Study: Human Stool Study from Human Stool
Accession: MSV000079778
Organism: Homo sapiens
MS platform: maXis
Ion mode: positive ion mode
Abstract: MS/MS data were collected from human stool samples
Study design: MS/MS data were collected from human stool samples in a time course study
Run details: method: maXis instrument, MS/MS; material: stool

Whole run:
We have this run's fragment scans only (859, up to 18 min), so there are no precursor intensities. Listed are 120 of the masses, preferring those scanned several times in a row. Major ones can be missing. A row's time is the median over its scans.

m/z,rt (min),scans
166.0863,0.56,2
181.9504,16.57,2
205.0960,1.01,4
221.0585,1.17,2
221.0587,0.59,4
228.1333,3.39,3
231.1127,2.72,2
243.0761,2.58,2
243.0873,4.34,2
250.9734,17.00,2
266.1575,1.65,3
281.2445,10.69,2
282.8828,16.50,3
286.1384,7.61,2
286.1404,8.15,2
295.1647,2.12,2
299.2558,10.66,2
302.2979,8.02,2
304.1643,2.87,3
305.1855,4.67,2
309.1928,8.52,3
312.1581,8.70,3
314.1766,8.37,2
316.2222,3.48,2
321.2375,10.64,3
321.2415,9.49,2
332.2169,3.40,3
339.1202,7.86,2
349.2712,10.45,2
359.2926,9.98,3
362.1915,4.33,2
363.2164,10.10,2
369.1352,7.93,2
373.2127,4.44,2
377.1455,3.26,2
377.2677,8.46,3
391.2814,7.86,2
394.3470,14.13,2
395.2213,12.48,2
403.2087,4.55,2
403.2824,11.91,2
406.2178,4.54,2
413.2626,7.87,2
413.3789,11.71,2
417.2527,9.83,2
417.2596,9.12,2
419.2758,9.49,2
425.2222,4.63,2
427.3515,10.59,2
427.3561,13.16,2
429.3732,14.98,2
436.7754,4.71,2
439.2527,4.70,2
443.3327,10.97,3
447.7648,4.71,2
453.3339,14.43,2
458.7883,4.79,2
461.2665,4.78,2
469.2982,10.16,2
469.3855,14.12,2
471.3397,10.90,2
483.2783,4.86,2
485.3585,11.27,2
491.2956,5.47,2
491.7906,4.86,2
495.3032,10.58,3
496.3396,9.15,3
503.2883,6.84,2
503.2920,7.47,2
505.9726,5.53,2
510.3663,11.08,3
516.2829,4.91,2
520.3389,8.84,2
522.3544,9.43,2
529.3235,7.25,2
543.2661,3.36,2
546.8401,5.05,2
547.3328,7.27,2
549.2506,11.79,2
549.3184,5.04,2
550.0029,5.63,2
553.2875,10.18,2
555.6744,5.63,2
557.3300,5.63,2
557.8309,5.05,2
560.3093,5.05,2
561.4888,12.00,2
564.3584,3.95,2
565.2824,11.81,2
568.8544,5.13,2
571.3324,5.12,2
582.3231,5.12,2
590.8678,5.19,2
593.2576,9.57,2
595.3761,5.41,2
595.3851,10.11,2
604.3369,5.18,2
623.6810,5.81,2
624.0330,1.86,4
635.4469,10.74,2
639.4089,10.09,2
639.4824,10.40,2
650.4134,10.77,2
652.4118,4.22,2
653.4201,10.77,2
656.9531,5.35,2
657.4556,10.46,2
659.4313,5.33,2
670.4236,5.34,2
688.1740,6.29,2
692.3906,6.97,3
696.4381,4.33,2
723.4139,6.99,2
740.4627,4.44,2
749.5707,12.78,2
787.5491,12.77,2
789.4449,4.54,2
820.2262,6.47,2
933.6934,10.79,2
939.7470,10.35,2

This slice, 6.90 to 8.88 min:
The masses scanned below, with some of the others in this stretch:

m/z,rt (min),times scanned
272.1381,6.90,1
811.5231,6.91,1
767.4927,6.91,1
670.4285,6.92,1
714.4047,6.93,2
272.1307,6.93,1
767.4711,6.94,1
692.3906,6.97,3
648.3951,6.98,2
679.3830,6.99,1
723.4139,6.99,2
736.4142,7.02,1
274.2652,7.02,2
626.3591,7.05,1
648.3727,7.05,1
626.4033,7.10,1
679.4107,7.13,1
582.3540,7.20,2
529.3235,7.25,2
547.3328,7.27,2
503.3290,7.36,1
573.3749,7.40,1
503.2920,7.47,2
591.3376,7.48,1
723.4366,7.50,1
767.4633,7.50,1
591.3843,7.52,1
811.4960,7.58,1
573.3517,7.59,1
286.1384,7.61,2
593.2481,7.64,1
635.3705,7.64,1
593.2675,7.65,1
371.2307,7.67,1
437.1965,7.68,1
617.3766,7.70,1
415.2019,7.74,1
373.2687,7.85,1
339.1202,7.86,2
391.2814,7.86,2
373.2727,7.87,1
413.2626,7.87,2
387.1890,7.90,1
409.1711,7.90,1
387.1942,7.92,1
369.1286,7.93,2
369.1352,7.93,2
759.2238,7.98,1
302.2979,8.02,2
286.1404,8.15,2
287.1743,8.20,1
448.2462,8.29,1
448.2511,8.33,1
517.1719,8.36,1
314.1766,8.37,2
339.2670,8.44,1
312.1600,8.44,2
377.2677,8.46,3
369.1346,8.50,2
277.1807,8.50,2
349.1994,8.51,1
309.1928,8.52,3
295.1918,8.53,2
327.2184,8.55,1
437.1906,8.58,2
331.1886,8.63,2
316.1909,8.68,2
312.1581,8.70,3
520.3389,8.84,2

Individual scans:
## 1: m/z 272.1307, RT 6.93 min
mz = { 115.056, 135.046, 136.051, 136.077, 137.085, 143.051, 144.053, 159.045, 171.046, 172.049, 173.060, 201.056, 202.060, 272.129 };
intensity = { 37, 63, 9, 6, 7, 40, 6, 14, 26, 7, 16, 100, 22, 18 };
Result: C16H17NO3, seen as [M+H]+. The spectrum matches Piperyline, O=C(C=CC=Cc1ccc2c(c1)OCO2)N1CCCC1 (MSI level 2). Compound class: Organoheterocyclic compounds / Benzodioxoles.
Annotated peaks:
  115.056: C9H7+ loss of C7H11NO3
  135.046: C8H7O2+ loss of C8H11NO
  136.077: C8H10NO+ loss of C8H8O2
  143.051: C10H7O+ loss of C6H11NO2
  159.045: C10H7O2+ loss of C6H11NO
  171.046: C11H7O2+ loss of C5H11NO
  173.060: C11H9O2+ loss of C5H9NO
  201.056: C12H9O3+ loss of C4H9N
  272.129: precursor

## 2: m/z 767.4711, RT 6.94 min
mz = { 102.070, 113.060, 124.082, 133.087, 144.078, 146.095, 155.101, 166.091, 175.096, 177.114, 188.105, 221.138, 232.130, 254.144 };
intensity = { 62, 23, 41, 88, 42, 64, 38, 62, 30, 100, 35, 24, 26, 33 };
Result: Tentatively HO-PEG17-OH, OCCOCCOCCOCCOCCOCCOCCOCCOCCOCCOCCOCCOCCOCCOCCOCCOCCO or a related isomer (C34H70O18, [M+H]+). A better scan would help confirm this. (p = 0.58).
Possible structures for C34H70O18 [M+H]+ (probability):
  HO-PEG17-OH, OCCOCCOCCOCCOCCOCCOCCOCCOCCOCCOCCOCCOCCOCCOCCOCCOCCO (0.32)
  not listed (0.68)
Annotated peaks:
  113.060: C6H9O2+
  133.087: C6H13O3+
  175.096: C8H15O4+
  177.114: C8H17O4+
  221.138: C10H21O5+

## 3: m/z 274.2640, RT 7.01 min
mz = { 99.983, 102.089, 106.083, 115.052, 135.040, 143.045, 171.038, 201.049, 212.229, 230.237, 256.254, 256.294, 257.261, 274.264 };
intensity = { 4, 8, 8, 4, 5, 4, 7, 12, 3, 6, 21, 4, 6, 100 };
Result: Mass differences fit H2O to 256.254. No confident formula. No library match.

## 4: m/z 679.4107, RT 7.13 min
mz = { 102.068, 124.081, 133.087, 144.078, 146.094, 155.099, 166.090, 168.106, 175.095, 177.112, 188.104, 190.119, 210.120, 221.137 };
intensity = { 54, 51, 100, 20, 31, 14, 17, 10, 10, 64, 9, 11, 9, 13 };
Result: [M+H]+ of C30H62O16; probably HO-PEG15-OH, OCCOCCOCCOCCOCCOCCOCCOCCOCCOCCOCCOCCOCCOCCOCCO or a near isomer. (p = 0.86). Class: Organooxygen compounds.
Possible structures for C30H62O16 [M+H]+ (probability):
  HO-PEG15-OH, OCCOCCOCCOCCOCCOCCOCCOCCOCCOCCOCCOCCOCCOCCOCCO (0.30)
  not listed (0.70)
Annotated peaks:
  133.087: C6H13O3+
  175.095: C8H15O4+
  177.112: C8H17O4+
  221.137: C10H21O5+

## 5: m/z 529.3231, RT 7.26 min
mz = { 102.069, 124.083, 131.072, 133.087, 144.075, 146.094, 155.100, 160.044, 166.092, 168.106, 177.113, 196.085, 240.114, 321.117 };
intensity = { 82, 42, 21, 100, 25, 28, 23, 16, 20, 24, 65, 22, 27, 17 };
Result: Best ion formula, uncertain: C24H49O12+. Another ion of the same compound would help confirm this. (p = 0.78).
Annotated peaks:
  131.072: C6H11O3+
  133.087: C6H13O3+
  177.113: C8H17O4+

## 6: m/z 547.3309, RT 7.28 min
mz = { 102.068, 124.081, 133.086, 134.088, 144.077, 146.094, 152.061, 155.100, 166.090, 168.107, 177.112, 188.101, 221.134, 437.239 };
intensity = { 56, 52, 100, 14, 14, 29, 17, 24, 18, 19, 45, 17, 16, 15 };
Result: [M+H]+ of C24H50O13; probably dodecaethylene glycol, OCCOCCOCCOCCOCCOCCOCCOCCOCCOCCOCCOCCO or a near isomer. (p = 0.77).
Possible structures for C24H50O13 [M+H]+ (probability):
  dodecaethylene glycol, OCCOCCOCCOCCOCCOCCOCCOCCOCCOCCOCCOCCO (0.43)
  not listed (0.57)
Annotated peaks:
  133.086: C6H13O3+
  177.112: C8H17O4+
  221.134: C17H17+

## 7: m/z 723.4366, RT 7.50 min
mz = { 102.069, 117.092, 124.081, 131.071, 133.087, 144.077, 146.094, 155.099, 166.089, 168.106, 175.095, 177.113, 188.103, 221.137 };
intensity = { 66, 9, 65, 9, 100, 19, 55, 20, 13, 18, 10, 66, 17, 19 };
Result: [M+H]+ of C32H66O17; probably HO-PEG16-OH, OCCOCCOCCOCCOCCOCCOCCOCCOCCOCCOCCOCCOCCOCCOCCOCCO or a near isomer. (p = 0.89).
Possible structures for C32H66O17 [M+H]+ (probability):
  HO-PEG16-OH, OCCOCCOCCOCCOCCOCCOCCOCCOCCOCCOCCOCCOCCOCCOCCOCCO (0.44)
  not listed (0.56)
Annotated peaks:
  117.092: C6H13O2+
  131.071: C6H11O3+
  133.087: C6H13O3+
  175.095: C8H15O4+
  177.113: C8H17O4+
  221.137: C10H21O5+

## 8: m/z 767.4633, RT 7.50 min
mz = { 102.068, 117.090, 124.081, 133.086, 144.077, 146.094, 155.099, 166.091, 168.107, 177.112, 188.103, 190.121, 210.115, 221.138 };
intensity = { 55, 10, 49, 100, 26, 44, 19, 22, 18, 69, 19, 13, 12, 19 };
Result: [M+H]+ of C34H70O18; probably HO-PEG17-OH, OCCOCCOCCOCCOCCOCCOCCOCCOCCOCCOCCOCCOCCOCCOCCOCCOCCO or a near isomer. (p = 0.74).
Possible structures for C34H70O18 [M+H]+ (probability):
  HO-PEG17-OH, OCCOCCOCCOCCOCCOCCOCCOCCOCCOCCOCCOCCOCCOCCOCCOCCOCCO (0.29)
  not listed (0.71)
Annotated peaks:
  117.090: C6H13O2+
  133.086: C6H13O3+
  177.112: C8H17O4+
  221.138: C10H21O5+

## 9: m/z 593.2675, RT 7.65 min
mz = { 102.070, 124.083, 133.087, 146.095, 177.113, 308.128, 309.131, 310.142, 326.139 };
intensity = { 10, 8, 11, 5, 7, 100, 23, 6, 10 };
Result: Best ion formula, uncertain: C34H38N2NaO6+. A better scan would help confirm this. (p = 0.83)

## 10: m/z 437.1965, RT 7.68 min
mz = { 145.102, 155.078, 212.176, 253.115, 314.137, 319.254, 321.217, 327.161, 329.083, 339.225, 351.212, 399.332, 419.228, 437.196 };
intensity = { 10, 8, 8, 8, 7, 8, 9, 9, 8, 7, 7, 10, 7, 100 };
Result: Best ion formula, uncertain: C24H30NaO6+. A better scan would help confirm this.

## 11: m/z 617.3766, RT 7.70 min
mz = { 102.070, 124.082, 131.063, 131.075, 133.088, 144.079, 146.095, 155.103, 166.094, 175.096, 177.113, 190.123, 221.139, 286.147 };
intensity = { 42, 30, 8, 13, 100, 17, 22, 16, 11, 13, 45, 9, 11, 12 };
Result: Best ion formula, uncertain: C28H57O14+. (p = 0.69). Class: Organooxygen compounds.
Annotated peaks:
  133.088: C6H13O3+
  175.096: C8H15O4+
  177.113: C8H17O4+
  221.139: C10H21O5+

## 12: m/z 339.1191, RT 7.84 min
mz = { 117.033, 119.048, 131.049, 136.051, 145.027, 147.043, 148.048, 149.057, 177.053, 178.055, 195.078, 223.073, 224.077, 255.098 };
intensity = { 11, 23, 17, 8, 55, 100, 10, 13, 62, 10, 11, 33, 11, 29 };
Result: [M+H]+ of C20H18O5; probably Demethoxycurcumin, COc1cc(C=CC(=O)CC(=O)C=Cc2ccc(O)cc2)ccc1O or a near isomer. A better scan would help confirm this. (p = 0.77).
Possible structures for C20H18O5 [M+H]+ (probability):
  Demethoxycurcumin, COc1cc(C=CC(=O)CC(=O)C=Cc2ccc(O)cc2)ccc1O (0.21)
  COc1cc(C=CC(=O)CC(=O)C=Cc2cccc(O)c2)ccc1O (0.13)
  COc1cccc(C=CC(=O)CC(=O)C=Cc2ccc(O)cc2)c1O (0.08)
  COc1ccc(C=CC(=O)CC(=O)C=Cc2ccc(O)cc2)cc1O (0.07)
  COc1ccc(O)c(C=CC(=O)CC(=O)C=Cc2ccc(O)cc2)c1 (0.06)
  not listed (0.45)
Annotated peaks:
  117.033: C8H5O+
  119.048: C8H7O+
  131.049: C9H7O+
  145.027: C9H5O2+ loss of C11H14O3
  147.043: C9H7O2+ loss of C11H12O3

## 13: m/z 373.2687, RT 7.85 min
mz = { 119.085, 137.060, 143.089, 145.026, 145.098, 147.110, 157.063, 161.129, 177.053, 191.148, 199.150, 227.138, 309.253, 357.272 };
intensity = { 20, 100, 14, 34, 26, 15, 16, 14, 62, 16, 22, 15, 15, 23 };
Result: Ion formula C24H37O3+; adduct and structure open. A better scan would help confirm this. Much of the strong signal is not assigned to this ion.

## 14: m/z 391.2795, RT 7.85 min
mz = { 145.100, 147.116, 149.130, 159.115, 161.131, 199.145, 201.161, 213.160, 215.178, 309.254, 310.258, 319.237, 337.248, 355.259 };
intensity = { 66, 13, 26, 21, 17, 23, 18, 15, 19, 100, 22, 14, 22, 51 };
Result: Ion formula C24H39O4+; adduct and structure open. A better scan would help confirm this. Much of the strong signal is not assigned to this ion.

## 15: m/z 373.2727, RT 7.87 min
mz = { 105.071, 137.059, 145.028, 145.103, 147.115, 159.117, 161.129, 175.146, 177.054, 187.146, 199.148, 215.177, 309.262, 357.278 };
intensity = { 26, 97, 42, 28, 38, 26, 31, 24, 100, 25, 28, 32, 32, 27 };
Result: Best ion formula, uncertain: C24H37O3+. Much of the strong signal is not assigned to this ion.

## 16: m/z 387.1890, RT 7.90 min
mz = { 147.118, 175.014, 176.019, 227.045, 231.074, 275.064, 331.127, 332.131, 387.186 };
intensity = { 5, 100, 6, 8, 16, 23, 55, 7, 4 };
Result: Best ion formula, uncertain: C21H27N2O5+. A better scan would help confirm this. (p = 0.71).
Annotated peaks:
  147.118: C11H15+
  227.045: C12H7N2O3+ loss of C9H20O2
  275.064: C13H11N2O5+ loss of C8H16
  331.127: C17H19N2O5+ loss of C4H8

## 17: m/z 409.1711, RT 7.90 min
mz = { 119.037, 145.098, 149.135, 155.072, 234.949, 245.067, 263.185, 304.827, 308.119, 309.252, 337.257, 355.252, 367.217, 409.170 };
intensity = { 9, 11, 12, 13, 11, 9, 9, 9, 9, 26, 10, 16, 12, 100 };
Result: Best ion formula, uncertain: C21H26N2NaO5+. Another ion of the same compound would help confirm this.

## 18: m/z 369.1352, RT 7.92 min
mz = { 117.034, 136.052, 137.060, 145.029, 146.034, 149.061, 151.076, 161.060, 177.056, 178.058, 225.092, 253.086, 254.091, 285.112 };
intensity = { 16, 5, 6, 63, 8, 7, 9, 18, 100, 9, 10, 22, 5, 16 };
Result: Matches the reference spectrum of curcumin. Formula C21H20O6, ion [M+H]+, structure COc1cc(C=CC(=O)CC(=O)C=Cc2ccc(O)c(OC)c2)ccc1O. Alternative with the same formula: COc1cc(C=CC(=O)C=C(O)C=Cc2ccc(O)c(OC)c2)ccc1O. Compound class: Diarylheptanoids.
Annotated peaks:
  117.034: C8H5O+
  137.060: C8H9O2+
  145.029: C9H5O2+
  149.061: C9H9O2+
  151.076: C9H11O2+
  161.060: C10H9O2+
  177.056: C10H9O3+ loss of C11H12O3
  225.092: C15H13O2+ loss of C6H8O4
  253.086: C16H13O3+ loss of C5H8O3
  285.112: C17H17O4+ loss of C4H4O2

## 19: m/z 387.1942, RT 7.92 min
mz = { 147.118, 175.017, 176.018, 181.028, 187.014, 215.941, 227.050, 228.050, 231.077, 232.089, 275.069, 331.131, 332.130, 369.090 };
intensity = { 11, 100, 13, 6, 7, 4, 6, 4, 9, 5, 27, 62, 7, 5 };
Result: Best ion formula, uncertain: C19H32O6P+.

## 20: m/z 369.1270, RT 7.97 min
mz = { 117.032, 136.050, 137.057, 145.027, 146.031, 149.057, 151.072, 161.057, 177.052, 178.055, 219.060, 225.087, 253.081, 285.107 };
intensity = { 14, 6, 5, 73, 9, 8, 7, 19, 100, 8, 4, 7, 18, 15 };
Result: Candidate ion formulas, none certain: C16H21N2O8+, score 0.09. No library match.

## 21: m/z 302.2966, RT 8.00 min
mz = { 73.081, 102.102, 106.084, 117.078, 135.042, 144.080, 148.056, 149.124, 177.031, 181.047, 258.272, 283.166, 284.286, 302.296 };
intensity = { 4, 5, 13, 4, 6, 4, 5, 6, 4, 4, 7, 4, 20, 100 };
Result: Mass differences fit H2O to 284.286. Small ions: 102.102 C4H12N3+. No confident formula. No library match.

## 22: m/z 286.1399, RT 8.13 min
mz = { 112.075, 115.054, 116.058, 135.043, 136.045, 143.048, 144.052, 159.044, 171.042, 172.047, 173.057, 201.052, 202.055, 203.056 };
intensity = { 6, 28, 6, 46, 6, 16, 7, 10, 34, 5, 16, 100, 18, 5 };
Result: Best ion formula, uncertain: C17H20NO3+. A better scan would help confirm this. Much of the strong signal is not assigned to this ion.

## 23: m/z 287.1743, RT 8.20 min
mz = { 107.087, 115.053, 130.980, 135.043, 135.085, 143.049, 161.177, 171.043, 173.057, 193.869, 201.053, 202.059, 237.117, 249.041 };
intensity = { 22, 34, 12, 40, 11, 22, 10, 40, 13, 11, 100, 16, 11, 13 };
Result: Small ions: 161.177 C7H21N4+, 107.087 C8H11+. No confident formula. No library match.

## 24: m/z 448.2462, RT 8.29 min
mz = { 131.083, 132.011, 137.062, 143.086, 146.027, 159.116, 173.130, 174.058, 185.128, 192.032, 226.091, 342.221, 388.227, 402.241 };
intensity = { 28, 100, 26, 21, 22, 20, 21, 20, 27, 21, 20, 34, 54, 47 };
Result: Mass differences fit CH2O2 to 402.241, C2H4O2 to 388.227. Candidate ion formulas, none certain: C20H38N3O6S+, score 0.16. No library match.

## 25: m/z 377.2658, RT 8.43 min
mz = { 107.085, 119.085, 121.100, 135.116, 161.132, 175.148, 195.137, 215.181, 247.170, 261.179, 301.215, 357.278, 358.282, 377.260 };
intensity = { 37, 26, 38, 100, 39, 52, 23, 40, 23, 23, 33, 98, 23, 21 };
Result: Best ion formula, uncertain: C23H37O4+. A better scan would help confirm this. (p = 0.74).
Annotated peaks:
  107.085: C8H11+
  119.085: C9H11+
  121.100: C9H13+
  135.116: C10H15+
  161.132: C12H17+
  175.148: C13H19+
  195.137: C12H19O2+ loss of C11H18O2
  215.181: C16H23+ loss of C7H14O4
  247.170: C16H23O2+ loss of C7H14O2
  301.215: C20H29O2+ loss of C3H8O2

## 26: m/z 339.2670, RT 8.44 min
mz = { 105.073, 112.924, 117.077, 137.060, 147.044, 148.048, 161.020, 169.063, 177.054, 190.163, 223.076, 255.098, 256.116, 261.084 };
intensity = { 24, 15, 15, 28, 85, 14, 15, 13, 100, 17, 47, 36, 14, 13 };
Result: Best ion formula, uncertain: C24H35O+. A better scan would help confirm this. Much of the strong signal is not assigned to this ion.

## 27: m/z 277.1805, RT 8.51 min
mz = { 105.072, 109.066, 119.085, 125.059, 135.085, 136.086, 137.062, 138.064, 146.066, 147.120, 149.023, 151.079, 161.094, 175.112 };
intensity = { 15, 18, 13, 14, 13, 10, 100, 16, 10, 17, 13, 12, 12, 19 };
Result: Best ion formula, uncertain: C17H25O3+. (p = 0.79).
Annotated peaks:
  105.072: C8H9+ loss of C9H16O3
  109.066: C7H9O+ loss of C10H16O2
  119.085: C9H11+ loss of C8H14O3
  125.059: C7H9O2+ loss of C10H16O
  137.062: C8H9O2+ loss of C9H16O
  149.023: C8H5O3+ loss of C9H20
  175.112: C12H15O+ loss of C5H10O2

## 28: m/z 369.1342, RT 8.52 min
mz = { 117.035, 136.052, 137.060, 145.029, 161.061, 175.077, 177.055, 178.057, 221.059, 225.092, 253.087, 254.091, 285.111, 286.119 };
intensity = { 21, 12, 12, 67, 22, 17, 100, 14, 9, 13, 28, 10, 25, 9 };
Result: Tentative: curcumin (C21H20O6, [M+H]+), COc1cc(C=CC(=O)CC(=O)C=Cc2ccc(O)c(OC)c2)ccc1O, or a close isomer. Could also be COc1cc(C=CC(=O)C=C(O)C=Cc2ccc(O)c(OC)c2)ccc1O. Compound class: Phenylpropanoids and polyketides > Diarylheptanoids.
Annotated peaks:
  117.035: C8H5O+
  137.060: C8H9O2+
  145.029: C9H5O2+
  161.061: C10H9O2+
  175.077: C11H11O2+ loss of C10H10O4
  177.055: C10H9O3+ loss of C11H12O3
  221.059: C15H9O2+ loss of C6H12O4
  225.092: C15H13O2+ loss of C6H8O4
  253.087: C16H13O3+ loss of C5H8O3
  285.111: C17H17O4+ loss of C4H4O2

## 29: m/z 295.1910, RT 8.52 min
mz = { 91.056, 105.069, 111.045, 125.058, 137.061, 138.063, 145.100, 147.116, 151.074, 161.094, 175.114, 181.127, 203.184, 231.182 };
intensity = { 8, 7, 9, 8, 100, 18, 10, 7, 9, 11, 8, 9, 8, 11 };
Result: Best ion formula, uncertain: C17H27O4+. (p = 0.57).
Annotated peaks:
  91.056: C7H7+
  105.069: C8H9+ loss of C9H18O4
  111.045: C6H7O2+ loss of C11H20O2
  125.058: C7H9O2+ loss of C10H18O2
  137.061: C8H9O2+ loss of C9H18O2
  145.100: C11H13+ loss of C6H14O4
  147.116: C11H15+ loss of C6H12O4
  151.074: C9H11O2+ loss of C8H16O2
  175.114: C12H15O+ loss of C5H12O3

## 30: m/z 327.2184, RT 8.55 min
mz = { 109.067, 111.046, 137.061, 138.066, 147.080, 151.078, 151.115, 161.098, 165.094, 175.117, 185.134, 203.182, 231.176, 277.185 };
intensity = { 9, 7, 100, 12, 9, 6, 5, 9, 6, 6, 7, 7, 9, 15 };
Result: Likely formula C18H30O5 ([M+H]+, ion C18H31O5+). A better scan would help confirm this. (p = 0.91).
Possible structures for C18H30O5 [M+H]+ (probability):
  11-(2-methoxy-3,4-dimethyl-5-oxofuran-2-yl)undecanoic acid, COC1(CCCCCCCCCCC(=O)O)OC(=O)C(C)=C1C (0.37)
  COC(=O)CCCCCCCCCCC1(O)OC(=O)C(C)=C1C (0.10)
  not listed (0.53)
Annotated peaks:
  111.046: C6H7O2+
  137.061: C8H9O2+ loss of C10H22O3
  147.080: C10H11O+
  161.098: C11H13O+
  203.182: C15H23+ loss of C3H8O5
  231.176: C16H23O+

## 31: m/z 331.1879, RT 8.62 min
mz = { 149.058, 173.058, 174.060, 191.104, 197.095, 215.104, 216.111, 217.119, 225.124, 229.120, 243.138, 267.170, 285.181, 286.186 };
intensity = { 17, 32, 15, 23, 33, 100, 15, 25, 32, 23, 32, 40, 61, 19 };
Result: Best ion formula, uncertain: C20H27O4+. A better scan would help confirm this. Much of the strong signal is not assigned to this ion.

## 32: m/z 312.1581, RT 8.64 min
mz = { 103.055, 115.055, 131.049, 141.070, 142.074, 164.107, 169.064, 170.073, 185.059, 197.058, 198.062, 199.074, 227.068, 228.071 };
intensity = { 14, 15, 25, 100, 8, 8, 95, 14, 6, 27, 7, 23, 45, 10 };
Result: Ion formula C19H22NO3+; adduct and structure open. (p = 1.00). Class: Benzodioxoles.
Annotated peaks:
  103.055: C8H7+
  115.055: C9H7+ loss of C10H15NO3
  131.049: C9H7O+ loss of C10H15NO2
  141.070: C11H9+ loss of C8H13NO3
  164.107: C10H14NO+ loss of C9H8O2
  169.064: C12H9O+ loss of C7H13NO2
  185.059: C12H9O2+ loss of C7H13NO
  197.058: C13H9O2+ loss of C6H13NO
  199.074: C13H11O2+ loss of C6H11NO
  227.068: C14H11O3+ loss of C5H11N

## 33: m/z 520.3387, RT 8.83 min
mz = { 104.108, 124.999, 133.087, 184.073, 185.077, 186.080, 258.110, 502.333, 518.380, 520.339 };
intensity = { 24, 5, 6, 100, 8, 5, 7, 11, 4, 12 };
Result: lysophosphatidylcholine; LPC 18:2; C26H50NO7P; [M+H]+.
Annotated peaks:
  104.108: C5H14NO+
  124.999: C2H6O4P+
  184.073: C5H15NO4P+
  502.333: C26H49NO6P+ loss of H2O
  520.339: precursor

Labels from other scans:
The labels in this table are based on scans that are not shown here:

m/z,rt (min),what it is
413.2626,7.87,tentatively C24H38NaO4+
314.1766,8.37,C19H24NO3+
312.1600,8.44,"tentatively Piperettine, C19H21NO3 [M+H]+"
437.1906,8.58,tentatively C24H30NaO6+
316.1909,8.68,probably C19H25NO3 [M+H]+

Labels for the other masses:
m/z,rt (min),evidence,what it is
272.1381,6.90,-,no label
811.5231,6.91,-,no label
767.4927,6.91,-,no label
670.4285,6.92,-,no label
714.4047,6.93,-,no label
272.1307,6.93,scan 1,"putatively Piperyline, C16H17NO3 [M+H]+"
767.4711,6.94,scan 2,"tentatively HO-PEG17-OH or an isomer, C34H70O18 [M+H]+, usually a lab contaminant"
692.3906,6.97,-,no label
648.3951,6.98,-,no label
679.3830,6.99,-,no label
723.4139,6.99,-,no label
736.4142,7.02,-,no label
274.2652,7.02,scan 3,no label
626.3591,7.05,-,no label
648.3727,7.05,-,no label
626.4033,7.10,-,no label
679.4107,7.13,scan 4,"likely HO-PEG15-OH or an isomer, C30H62O16 [M+H]+, usually a lab contaminant"
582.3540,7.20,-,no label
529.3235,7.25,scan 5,tentatively C24H49O12+
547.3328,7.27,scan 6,"likely dodecaethylene glycol or an isomer, C24H50O13 [M+H]+, usually a lab contaminant"
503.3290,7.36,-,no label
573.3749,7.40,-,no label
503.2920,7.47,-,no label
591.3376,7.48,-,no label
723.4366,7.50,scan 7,"likely HO-PEG16-OH or an isomer, C32H66O17 [M+H]+, usually a lab contaminant"
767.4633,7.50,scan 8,"likely HO-PEG17-OH or an isomer, C34H70O18 [M+H]+, usually a lab contaminant"
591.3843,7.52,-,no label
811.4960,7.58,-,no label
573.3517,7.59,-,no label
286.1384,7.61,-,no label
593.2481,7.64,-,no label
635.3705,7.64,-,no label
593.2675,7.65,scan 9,tentatively C34H38N2NaO6+
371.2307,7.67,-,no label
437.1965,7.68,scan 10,tentatively C24H30NaO6+
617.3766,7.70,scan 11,tentatively C28H57O14+
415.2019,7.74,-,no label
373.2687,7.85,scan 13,probably C24H37O3+ (the spectrum may be mixed)
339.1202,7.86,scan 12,"likely Demethoxycurcumin or an isomer, C20H18O5 [M+H]+"
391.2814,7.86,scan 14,probably C24H39O4+ (the spectrum may be mixed)
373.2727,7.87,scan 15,tentatively C24H37O3+ (the spectrum may be mixed)
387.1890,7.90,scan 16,tentatively C21H27N2O5+
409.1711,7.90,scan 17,tentatively C21H26N2NaO5+
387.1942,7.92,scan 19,tentatively C19H32O6P+
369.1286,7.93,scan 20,no label
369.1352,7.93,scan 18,"putatively curcumin or an isomer, C21H20O6 [M+H]+"
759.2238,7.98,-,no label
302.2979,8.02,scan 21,no label
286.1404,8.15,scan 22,tentatively C17H20NO3+ (the spectrum may be mixed)
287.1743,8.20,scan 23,no label
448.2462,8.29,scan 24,no label
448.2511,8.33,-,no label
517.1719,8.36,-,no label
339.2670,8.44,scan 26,tentatively C24H35O+ (the spectrum may be mixed)
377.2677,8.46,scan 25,tentatively C23H37O4+
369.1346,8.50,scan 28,"tentatively curcumin or an isomer, C21H20O6 [M+H]+"
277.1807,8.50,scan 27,tentatively C17H25O3+
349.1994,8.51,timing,probably [M+Na]+ of the molecule that gives 327.2184 (C18H30O5)
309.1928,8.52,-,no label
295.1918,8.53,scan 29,tentatively C17H27O4+
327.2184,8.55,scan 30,probably C18H30O5 [M+H]+
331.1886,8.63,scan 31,tentatively C20H27O4+ (the spectrum may be mixed)
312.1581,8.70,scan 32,C19H22NO3+
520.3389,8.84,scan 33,"LPC 18:2, C26H50NO7P [M+H]+"

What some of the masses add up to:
- At 8.55 min, 2 masses probably come from one molecule, C18H30O5: 327.2184 [M+H]+ and 349.1994 [M+Na]+.